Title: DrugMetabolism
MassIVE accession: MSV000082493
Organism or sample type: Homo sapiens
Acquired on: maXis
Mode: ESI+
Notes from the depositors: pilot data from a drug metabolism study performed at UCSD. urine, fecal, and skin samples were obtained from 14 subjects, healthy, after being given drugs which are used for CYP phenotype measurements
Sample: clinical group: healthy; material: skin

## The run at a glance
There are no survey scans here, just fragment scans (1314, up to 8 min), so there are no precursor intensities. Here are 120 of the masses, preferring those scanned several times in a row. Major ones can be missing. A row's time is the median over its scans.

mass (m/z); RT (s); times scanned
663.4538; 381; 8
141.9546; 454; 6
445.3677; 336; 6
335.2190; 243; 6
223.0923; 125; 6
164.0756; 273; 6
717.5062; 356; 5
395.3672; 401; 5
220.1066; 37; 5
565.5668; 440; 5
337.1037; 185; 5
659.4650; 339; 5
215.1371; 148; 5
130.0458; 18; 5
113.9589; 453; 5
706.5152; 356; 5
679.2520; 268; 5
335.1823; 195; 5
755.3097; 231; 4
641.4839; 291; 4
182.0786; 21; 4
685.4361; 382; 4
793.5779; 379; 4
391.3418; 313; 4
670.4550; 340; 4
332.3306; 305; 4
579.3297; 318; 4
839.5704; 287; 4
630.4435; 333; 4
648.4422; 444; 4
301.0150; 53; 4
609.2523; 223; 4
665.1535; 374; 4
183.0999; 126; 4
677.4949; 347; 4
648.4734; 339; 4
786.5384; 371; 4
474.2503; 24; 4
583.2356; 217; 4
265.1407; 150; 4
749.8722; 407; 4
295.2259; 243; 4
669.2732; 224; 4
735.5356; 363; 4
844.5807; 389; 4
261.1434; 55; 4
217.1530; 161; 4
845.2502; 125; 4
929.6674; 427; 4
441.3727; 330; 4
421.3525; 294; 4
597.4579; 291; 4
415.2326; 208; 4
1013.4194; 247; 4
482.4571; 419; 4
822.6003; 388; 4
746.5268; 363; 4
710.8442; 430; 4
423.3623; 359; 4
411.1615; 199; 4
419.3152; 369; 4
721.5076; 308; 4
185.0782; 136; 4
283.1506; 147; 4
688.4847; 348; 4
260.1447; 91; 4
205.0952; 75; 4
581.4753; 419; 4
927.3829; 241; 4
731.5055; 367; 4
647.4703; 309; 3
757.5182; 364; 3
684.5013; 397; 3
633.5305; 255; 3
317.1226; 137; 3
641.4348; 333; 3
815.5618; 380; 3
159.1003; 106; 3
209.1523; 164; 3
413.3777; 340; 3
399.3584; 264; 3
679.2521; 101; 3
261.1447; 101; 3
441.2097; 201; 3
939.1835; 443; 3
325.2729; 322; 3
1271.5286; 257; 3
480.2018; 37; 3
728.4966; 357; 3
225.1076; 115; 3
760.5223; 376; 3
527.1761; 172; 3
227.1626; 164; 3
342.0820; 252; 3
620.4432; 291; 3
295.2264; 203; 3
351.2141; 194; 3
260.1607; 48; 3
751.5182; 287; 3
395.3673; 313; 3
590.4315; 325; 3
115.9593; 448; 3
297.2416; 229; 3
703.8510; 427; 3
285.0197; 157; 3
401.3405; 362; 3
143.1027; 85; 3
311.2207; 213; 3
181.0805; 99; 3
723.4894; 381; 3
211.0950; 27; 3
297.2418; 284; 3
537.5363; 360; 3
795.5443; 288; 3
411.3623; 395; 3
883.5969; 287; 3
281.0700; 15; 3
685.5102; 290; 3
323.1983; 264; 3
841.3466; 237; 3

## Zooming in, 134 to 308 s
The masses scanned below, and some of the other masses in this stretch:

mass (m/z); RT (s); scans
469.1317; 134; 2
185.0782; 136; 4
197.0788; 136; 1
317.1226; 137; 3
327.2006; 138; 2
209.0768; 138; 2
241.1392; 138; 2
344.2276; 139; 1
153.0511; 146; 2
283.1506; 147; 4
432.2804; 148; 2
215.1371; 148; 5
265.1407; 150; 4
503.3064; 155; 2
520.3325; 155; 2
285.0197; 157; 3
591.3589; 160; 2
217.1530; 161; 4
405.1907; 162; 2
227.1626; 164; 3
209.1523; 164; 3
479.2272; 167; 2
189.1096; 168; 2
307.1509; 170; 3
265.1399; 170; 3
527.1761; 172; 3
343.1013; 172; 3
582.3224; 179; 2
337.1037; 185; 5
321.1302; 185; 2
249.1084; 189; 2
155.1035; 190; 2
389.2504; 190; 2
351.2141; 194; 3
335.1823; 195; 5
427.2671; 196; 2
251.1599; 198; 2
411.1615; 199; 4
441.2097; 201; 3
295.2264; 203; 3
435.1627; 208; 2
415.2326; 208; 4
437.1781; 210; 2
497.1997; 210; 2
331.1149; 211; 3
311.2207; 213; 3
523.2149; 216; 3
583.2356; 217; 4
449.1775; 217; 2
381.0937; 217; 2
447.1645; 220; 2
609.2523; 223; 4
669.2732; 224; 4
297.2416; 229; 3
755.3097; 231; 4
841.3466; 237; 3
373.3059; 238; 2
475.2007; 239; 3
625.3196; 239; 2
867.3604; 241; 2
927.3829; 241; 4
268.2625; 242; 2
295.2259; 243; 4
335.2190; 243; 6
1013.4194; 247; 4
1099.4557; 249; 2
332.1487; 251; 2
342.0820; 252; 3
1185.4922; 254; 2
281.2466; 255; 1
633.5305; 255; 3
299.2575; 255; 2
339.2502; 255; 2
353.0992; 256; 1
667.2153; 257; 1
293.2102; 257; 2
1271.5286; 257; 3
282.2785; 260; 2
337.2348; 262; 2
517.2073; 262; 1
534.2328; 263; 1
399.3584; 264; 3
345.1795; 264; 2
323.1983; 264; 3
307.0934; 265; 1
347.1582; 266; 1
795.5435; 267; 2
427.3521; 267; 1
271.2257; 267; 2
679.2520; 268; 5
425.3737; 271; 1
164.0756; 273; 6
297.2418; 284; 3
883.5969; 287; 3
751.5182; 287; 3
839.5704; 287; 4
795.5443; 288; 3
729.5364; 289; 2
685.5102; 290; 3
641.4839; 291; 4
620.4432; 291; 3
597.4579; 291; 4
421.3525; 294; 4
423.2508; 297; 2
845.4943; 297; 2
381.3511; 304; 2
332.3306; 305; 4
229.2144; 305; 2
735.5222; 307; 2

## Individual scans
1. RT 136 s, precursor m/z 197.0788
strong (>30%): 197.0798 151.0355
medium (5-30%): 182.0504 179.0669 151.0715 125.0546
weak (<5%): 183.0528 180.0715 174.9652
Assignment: The ion is C10H13O4+. A better scan would help confirm this.

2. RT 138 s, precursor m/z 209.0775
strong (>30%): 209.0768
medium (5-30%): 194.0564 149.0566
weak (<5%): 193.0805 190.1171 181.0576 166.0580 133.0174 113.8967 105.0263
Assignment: Ion formula probably C9H14NaO4+. A better scan would help confirm this.

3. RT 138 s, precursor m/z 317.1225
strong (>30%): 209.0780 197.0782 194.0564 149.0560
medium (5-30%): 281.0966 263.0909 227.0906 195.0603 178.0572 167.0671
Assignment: The ion is C14H21O8+. Possibly formed in the source.

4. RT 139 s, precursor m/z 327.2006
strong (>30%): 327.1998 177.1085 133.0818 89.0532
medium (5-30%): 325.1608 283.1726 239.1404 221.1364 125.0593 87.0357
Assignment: Ion formula probably C14H31O8+. A better scan would help confirm this. Some main peaks are unassigned, so the spectrum may be mixed.

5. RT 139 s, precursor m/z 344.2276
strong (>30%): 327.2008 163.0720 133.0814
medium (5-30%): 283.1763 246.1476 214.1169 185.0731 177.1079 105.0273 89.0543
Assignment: Ion formula probably C14H34NO8+. This ion alone may not settle the call. Some main peaks are unassigned, so the spectrum may be mixed.

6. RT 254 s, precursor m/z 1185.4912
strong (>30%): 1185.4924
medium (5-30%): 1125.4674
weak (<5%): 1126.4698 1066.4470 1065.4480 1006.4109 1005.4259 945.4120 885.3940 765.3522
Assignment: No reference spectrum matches. No confident formula. Precursor loses C2H4O2 to 1125.4674, C6H12O6 to 1005.4259.

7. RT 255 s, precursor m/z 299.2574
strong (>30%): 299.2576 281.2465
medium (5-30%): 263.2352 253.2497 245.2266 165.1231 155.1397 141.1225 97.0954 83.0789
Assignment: The ion is C18H35O3+.

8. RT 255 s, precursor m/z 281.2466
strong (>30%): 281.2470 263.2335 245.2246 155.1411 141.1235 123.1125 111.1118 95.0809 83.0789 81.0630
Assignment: The ion is C18H33O2+. Some main peaks are unassigned, so the spectrum may be mixed.

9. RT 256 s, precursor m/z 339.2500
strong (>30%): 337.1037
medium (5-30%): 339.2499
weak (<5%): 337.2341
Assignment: Ion formula probably C18H36NaO4+. Some main peaks are unassigned, so the spectrum may be mixed.

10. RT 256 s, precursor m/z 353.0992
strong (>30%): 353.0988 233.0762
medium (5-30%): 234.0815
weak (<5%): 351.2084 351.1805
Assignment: Ion C18H18NaO6+, likely [M+Na]+ of C18H18O6; structure open. A better scan would help confirm this. Estimated probability 0.84.
Structure candidates for C18H18O6 [M+Na]+, most likely first:
O=C(OCCOCCOC(=O)c1ccccc1O)c1ccccc1 (in silico), p=0.18
other, p=0.82
Fragment ions:
233.0762 = C11H14NaO4+
353.0988 = precursor

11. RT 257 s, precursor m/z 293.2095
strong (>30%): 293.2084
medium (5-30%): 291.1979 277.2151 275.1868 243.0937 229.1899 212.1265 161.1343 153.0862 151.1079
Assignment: Ion formula probably C18H29O3+. A better scan would help confirm this.

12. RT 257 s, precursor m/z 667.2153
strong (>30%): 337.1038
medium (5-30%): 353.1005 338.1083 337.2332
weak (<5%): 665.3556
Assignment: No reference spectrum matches. Tentative formulas, best first: C31H40O14P+ 0.17.

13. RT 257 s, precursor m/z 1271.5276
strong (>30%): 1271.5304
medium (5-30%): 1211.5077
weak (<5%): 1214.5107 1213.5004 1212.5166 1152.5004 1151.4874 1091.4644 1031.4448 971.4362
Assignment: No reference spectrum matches. No confident formula. Precursor loses C2H4O2 to 1211.5077, C6H12O6 to 1091.4644.

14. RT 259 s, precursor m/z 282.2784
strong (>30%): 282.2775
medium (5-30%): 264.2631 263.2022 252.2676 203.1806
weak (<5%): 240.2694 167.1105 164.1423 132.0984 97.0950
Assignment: Ion formula probably C18H36NO+.

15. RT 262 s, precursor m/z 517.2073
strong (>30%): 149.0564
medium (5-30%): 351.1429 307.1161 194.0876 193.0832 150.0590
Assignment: Ion formula probably C27H33O10+. This ion alone may not settle the call. Some main peaks are unassigned, so the spectrum may be mixed.

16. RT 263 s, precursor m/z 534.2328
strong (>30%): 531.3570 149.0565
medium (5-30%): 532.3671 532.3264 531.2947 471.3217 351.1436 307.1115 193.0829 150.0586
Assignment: The ion is C27H36NO10+. A better scan would help confirm this. Some main peaks are unassigned, so the spectrum may be mixed.

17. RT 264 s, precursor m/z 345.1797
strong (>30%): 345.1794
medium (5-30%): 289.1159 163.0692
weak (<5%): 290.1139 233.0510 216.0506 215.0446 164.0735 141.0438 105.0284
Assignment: Ion C19H25N2O4+, likely [M+H]+ of C19H24N2O4; structure open. A better scan would help confirm this. Estimated probability 0.73.
Fragment ions:
105.0284 = C2H5N2O3+
141.0438 = C9H5N2+
163.0692 = C5H11N2O4+
215.0446 = C11H7N2O3+
289.1159 = C15H17N2O4+ (loss of C4H8)
345.1794 = precursor

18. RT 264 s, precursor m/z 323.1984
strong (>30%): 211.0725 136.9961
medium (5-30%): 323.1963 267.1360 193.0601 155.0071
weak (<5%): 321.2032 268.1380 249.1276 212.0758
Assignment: Ion formula probably C15H32O5P+. A better scan would help confirm this. Some main peaks are unassigned, so the spectrum may be mixed.

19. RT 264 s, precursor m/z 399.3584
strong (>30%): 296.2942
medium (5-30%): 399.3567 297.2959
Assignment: [M+H]+ of C23H46N2O3; probably pendecamaine, CCCCCCCCCCCCCCCC(=O)NCCC[N+](C)(C)CC(=O)[O-] or a near isomer. Estimated probability 0.80. Class: Carboxylic acids and derivatives.
Fragment ions:
296.2942 = C19H38NO+
399.3567 = precursor

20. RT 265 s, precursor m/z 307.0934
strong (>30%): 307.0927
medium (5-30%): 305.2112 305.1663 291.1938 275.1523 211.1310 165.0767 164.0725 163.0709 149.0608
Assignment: Ion formula probably C17H16NaO4+. A better scan would help confirm this.

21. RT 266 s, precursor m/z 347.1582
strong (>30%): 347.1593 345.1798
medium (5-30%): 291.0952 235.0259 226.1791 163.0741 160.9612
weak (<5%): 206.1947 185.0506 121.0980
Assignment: Ion formula probably C14H29NaO6P+. A better scan would help confirm this.

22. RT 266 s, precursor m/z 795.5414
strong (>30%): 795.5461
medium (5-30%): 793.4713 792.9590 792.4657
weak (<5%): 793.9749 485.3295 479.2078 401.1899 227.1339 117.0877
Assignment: Ion formula probably C39H80NaO14+. This ion alone may not settle the call.

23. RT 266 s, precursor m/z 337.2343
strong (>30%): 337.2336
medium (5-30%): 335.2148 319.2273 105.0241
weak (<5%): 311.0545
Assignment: Ion formula probably C18H34NaO4+. A better scan would help confirm this.

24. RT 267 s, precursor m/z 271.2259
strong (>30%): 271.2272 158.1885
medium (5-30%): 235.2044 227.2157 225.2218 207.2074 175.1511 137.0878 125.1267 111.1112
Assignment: Ion formula probably C16H31O3+.

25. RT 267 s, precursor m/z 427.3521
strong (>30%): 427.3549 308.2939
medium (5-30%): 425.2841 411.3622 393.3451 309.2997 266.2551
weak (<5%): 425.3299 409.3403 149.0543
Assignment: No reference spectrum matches. Tentative formulas, best first: C24H47N2O4+ 0.82. If right, neutral C24H46N2O4, [M+H]+. Assuming C24H47N2O4+: fragments: 409.3403 C24H45N2O3+, 308.2939 C20H38NO+, 149.0543 C4H9N2O4+.

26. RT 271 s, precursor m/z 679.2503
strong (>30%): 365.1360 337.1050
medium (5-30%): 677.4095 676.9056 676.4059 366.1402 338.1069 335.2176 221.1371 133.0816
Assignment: Ion formula probably C38H40NaO10+. This ion alone may not settle the call. Estimated probability 0.51.

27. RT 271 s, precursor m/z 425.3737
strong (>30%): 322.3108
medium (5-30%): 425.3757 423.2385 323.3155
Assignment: Tentatively CCCCCCCCC=CCCCCCCCC(=O)NCCC[N+](C)(C)CC(=O)[O-] or a related isomer (C25H48N2O3, [M+H]+). Estimated probability 0.69.
Fragment ions:
322.3108 = C21H40NO+
425.3757 = precursor

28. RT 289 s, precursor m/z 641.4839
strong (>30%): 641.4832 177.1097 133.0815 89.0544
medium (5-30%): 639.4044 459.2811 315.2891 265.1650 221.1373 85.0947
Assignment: Ion formula probably C33H69O11+. A better scan would help confirm this.

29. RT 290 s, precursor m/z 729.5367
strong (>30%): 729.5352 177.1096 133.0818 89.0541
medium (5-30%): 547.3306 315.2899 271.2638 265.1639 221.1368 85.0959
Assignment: Ion C37H77O13+, likely [M+H]+ of C37H76O13; structure open. Estimated probability 0.78.
Structure candidates for C37H76O13 [M+H]+, most likely first:
CCCCCCCCCCCCCOCCOCCOCCOCCOCCOCCOCCOCCOCCOCCOCCOCCO, p=0.29
other, p=0.71
Fragment ions:
177.1096 = C8H17O4+
221.1368 = C10H21O5+
265.1639 = C12H25O6+
271.2638 = C17H35O2+
315.2899 = C19H39O3+
547.3306 = C24H51O13+
729.5352 = precursor

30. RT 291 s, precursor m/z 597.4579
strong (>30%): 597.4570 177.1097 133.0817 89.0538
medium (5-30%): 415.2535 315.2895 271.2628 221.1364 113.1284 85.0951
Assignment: Ion C31H65O10+, likely [M+H]+ of C31H64O10; structure open.

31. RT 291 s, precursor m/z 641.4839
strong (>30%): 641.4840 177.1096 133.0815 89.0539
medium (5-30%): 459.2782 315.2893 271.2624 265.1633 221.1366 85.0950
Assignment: The ion is C33H69O11+.

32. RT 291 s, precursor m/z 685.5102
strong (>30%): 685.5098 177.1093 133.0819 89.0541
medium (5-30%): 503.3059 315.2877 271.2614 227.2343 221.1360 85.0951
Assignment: Ion formula probably C35H73O12+. A better scan would help confirm this.

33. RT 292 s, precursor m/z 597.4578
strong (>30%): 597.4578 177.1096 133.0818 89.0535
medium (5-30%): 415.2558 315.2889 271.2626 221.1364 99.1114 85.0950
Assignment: Ion C31H65O10+, likely [M+H]+ of C31H64O10; structure open.

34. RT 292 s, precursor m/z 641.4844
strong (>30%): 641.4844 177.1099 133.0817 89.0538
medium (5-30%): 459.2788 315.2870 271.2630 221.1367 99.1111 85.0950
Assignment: Ion formula probably C33H69O11+. A better scan would help confirm this.

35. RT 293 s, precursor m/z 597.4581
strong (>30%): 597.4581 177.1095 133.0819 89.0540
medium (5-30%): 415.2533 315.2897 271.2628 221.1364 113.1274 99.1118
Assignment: Ion C31H65O10+, likely [M+H]+ of C31H64O10; structure open.

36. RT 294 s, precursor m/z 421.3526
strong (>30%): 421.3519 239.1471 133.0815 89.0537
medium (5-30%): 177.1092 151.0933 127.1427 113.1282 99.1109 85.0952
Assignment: The ion is C23H49O6+. A better scan would help confirm this.

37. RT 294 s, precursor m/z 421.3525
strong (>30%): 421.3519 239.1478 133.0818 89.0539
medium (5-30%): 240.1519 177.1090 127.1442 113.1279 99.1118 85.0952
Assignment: The ion is C23H49O6+. A better scan would help confirm this.

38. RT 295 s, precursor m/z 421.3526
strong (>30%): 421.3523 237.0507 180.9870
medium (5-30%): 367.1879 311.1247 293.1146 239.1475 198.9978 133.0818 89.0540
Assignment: The ion is C23H49O6+. A better scan would help confirm this. Some main peaks are unassigned, so the spectrum may be mixed.

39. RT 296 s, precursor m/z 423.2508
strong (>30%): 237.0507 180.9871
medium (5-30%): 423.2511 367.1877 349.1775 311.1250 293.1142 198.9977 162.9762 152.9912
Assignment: [M+H]+ of C20H39O7P, probably dibutyl 2-dibutoxyphosphorylbutanedioate, CCCCOC(=O)CC(C(=O)OCCCC)P(=O)(OCCCC)OCCCC. Estimated probability 0.76.
Structure candidates for C20H39O7P [M+H]+, most likely first:
dibutyl 2-dibutoxyphosphorylbutanedioate, CCCCOC(=O)CC(C(=O)OCCCC)P(=O)(OCCCC)OCCCC, p=0.76
other, p=0.24
Fragment ions:
180.9871 = C4H6O6P+
198.9977 = C4H8O7P+
237.0507 = C8H14O6P+
293.1142 = C12H22O6P+
311.1250 = C12H24O7P+
349.1775 = C16H30O6P+ (loss of C4H10O)
367.1877 = C16H32O7P+ (loss of C4H8)
423.2511 = precursor

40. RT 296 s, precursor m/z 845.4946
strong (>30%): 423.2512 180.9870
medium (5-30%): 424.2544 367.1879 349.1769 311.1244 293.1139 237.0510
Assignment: Appears at about the same time as scan 39, and together they fit one molecule, C20H39O7P, as [M+H]+ there and [2M+H]+ here. The ion is then C40H79O14P2+.
Fragment ions:
180.9870 = C4H6O6P+
237.0510 = C8H14O6P+

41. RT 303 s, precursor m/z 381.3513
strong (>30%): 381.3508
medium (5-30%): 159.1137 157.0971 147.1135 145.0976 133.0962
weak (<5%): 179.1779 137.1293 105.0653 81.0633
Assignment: Ion formula probably C28H45+.

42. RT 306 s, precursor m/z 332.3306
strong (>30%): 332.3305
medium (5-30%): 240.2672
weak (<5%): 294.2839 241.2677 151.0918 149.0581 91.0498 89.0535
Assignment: Tentatively Benzyl-dimethyl-tetradecylammonium, CCCCCCCCCCCCCC[N+](C)(C)Cc1ccccc1 or a related isomer (C23H42N, [M]+). Estimated probability 0.59. Class: Benzene and substituted derivatives. A better scan would help confirm this.
Fragment ions:
240.2672 = C16H34N+ (loss of C7H8)
332.3305 = precursor

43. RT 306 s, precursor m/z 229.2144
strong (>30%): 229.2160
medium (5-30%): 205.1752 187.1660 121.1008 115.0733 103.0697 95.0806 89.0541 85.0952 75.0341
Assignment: The ion is C14H29O2+. A better scan would help confirm this.

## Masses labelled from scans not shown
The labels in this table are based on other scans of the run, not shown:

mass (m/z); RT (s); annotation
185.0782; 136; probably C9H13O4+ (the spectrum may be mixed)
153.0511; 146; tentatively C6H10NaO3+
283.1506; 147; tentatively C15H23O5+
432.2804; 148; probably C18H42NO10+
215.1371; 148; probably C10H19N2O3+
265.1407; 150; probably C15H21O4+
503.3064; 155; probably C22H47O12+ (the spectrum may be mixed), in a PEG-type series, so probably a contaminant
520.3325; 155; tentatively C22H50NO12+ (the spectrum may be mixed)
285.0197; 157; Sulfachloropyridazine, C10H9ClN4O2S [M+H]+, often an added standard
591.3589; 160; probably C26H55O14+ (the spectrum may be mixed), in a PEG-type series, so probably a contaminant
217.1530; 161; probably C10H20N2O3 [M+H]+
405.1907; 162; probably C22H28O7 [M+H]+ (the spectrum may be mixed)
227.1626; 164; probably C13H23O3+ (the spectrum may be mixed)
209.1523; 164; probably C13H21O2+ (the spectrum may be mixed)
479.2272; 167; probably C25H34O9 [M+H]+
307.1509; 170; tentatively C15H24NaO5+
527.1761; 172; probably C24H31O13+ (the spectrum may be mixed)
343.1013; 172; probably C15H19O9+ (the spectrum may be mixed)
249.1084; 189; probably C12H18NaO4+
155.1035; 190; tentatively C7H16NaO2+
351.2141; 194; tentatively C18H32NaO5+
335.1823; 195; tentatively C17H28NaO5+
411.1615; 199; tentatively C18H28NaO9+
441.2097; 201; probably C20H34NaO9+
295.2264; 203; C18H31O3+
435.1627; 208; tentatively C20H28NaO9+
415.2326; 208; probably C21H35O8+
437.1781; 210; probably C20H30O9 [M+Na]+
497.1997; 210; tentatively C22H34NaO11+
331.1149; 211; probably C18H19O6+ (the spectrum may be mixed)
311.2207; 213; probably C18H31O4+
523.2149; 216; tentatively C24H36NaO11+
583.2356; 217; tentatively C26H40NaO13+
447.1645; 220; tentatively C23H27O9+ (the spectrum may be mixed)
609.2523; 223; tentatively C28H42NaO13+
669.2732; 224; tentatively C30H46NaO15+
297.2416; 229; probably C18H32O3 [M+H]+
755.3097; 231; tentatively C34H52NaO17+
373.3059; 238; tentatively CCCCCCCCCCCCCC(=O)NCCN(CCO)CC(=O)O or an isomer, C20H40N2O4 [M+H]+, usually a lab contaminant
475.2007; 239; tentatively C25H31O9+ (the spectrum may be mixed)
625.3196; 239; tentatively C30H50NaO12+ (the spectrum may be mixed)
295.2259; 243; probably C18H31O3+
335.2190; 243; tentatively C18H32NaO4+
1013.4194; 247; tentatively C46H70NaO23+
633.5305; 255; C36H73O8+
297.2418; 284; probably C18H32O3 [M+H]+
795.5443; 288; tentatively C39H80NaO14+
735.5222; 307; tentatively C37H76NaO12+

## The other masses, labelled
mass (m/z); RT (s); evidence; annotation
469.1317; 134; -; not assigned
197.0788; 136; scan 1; probably C10H13O4+
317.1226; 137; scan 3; probably C14H21O8+
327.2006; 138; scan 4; tentatively C14H31O8+ (the spectrum may be mixed), in a PEG-type series, so probably a contaminant
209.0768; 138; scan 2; tentatively C9H14NaO4+
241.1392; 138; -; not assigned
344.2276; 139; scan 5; tentatively C14H34NO8+ (the spectrum may be mixed)
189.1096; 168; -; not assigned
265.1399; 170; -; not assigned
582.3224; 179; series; probably a PEG-type polymer or detergent, in a series 44.026 Da apart in neutral mass
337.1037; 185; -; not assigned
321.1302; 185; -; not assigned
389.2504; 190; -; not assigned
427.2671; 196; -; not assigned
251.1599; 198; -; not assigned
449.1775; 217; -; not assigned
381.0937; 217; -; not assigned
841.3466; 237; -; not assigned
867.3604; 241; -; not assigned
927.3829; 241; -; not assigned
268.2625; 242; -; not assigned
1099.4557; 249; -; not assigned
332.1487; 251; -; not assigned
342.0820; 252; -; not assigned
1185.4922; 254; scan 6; not assigned
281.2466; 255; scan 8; probably C18H33O2+ (the spectrum may be mixed)
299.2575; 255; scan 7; probably C18H35O3+
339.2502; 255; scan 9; tentatively C18H36NaO4+ (the spectrum may be mixed)
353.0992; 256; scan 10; probably C18H18O6 [M+Na]+
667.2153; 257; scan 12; not assigned
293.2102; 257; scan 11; tentatively C18H29O3+
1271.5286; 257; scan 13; not assigned
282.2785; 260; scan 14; tentatively C18H36NO+
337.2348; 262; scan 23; tentatively C18H34NaO4+
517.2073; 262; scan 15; tentatively C27H33O10+ (the spectrum may be mixed)
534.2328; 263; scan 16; probably C27H36NO10+ (the spectrum may be mixed)
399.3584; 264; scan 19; likely pendecamaine or an isomer, C23H46N2O3 [M+H]+, usually a lab contaminant
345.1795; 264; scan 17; probably C19H24N2O4 [M+H]+
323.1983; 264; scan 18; tentatively C15H32O5P+ (the spectrum may be mixed)
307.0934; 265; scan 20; tentatively C17H16NaO4+
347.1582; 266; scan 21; tentatively C14H29NaO6P+
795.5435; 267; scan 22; tentatively C39H80NaO14+
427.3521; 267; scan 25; not assigned
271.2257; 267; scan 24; tentatively C16H31O3+
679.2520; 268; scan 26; tentatively C38H40NaO10+
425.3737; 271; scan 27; tentatively CCCCCCCCC=CCCCCCCCC(=O)NCCC[N+](C)(C)CC(=O)[O-] or an isomer, C25H48N2O3 [M+H]+, usually a lab contaminant
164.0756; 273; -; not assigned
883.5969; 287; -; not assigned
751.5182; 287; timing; probably [M+Na]+ of the molecule that gives 729.5364 (C37H76O13)
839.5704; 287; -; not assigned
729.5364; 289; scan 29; probably C37H76O13 [M+H]+
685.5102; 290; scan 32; tentatively C35H73O12+
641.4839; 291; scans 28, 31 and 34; tentatively C33H69O11+
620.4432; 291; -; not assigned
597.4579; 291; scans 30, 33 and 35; probably C31H64O10 [M+H]+
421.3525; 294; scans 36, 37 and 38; probably C23H49O6+
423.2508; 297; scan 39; likely dibutyl 2-dibutoxyphosphorylbutanedioate, C20H39O7P [M+H]+, usually a lab contaminant
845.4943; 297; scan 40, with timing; probably [2M+H]+ of the molecule that gives 423.2508 (likely dibutyl 2-dibutoxyphosphorylbutanedioate), usually a lab contaminant
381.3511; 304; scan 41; tentatively C28H45+
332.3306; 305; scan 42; tentatively Benzyl-dimethyl-tetradecylammonium or an isomer, C23H42N [M]+, usually a lab contaminant
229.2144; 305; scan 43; probably C14H29O2+

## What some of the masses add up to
- At 289 s, 2 masses probably come from one molecule, C37H76O13: 729.5364 [M+H]+ and 751.5182 [M+Na]+.
- At 297 s, 2 masses probably come from one molecule, likely dibutyl 2-dibutoxyphosphorylbutanedioate (C20H39O7P), usually a lab contaminant: 423.2508 [M+H]+ and 845.4943 [2M+H]+.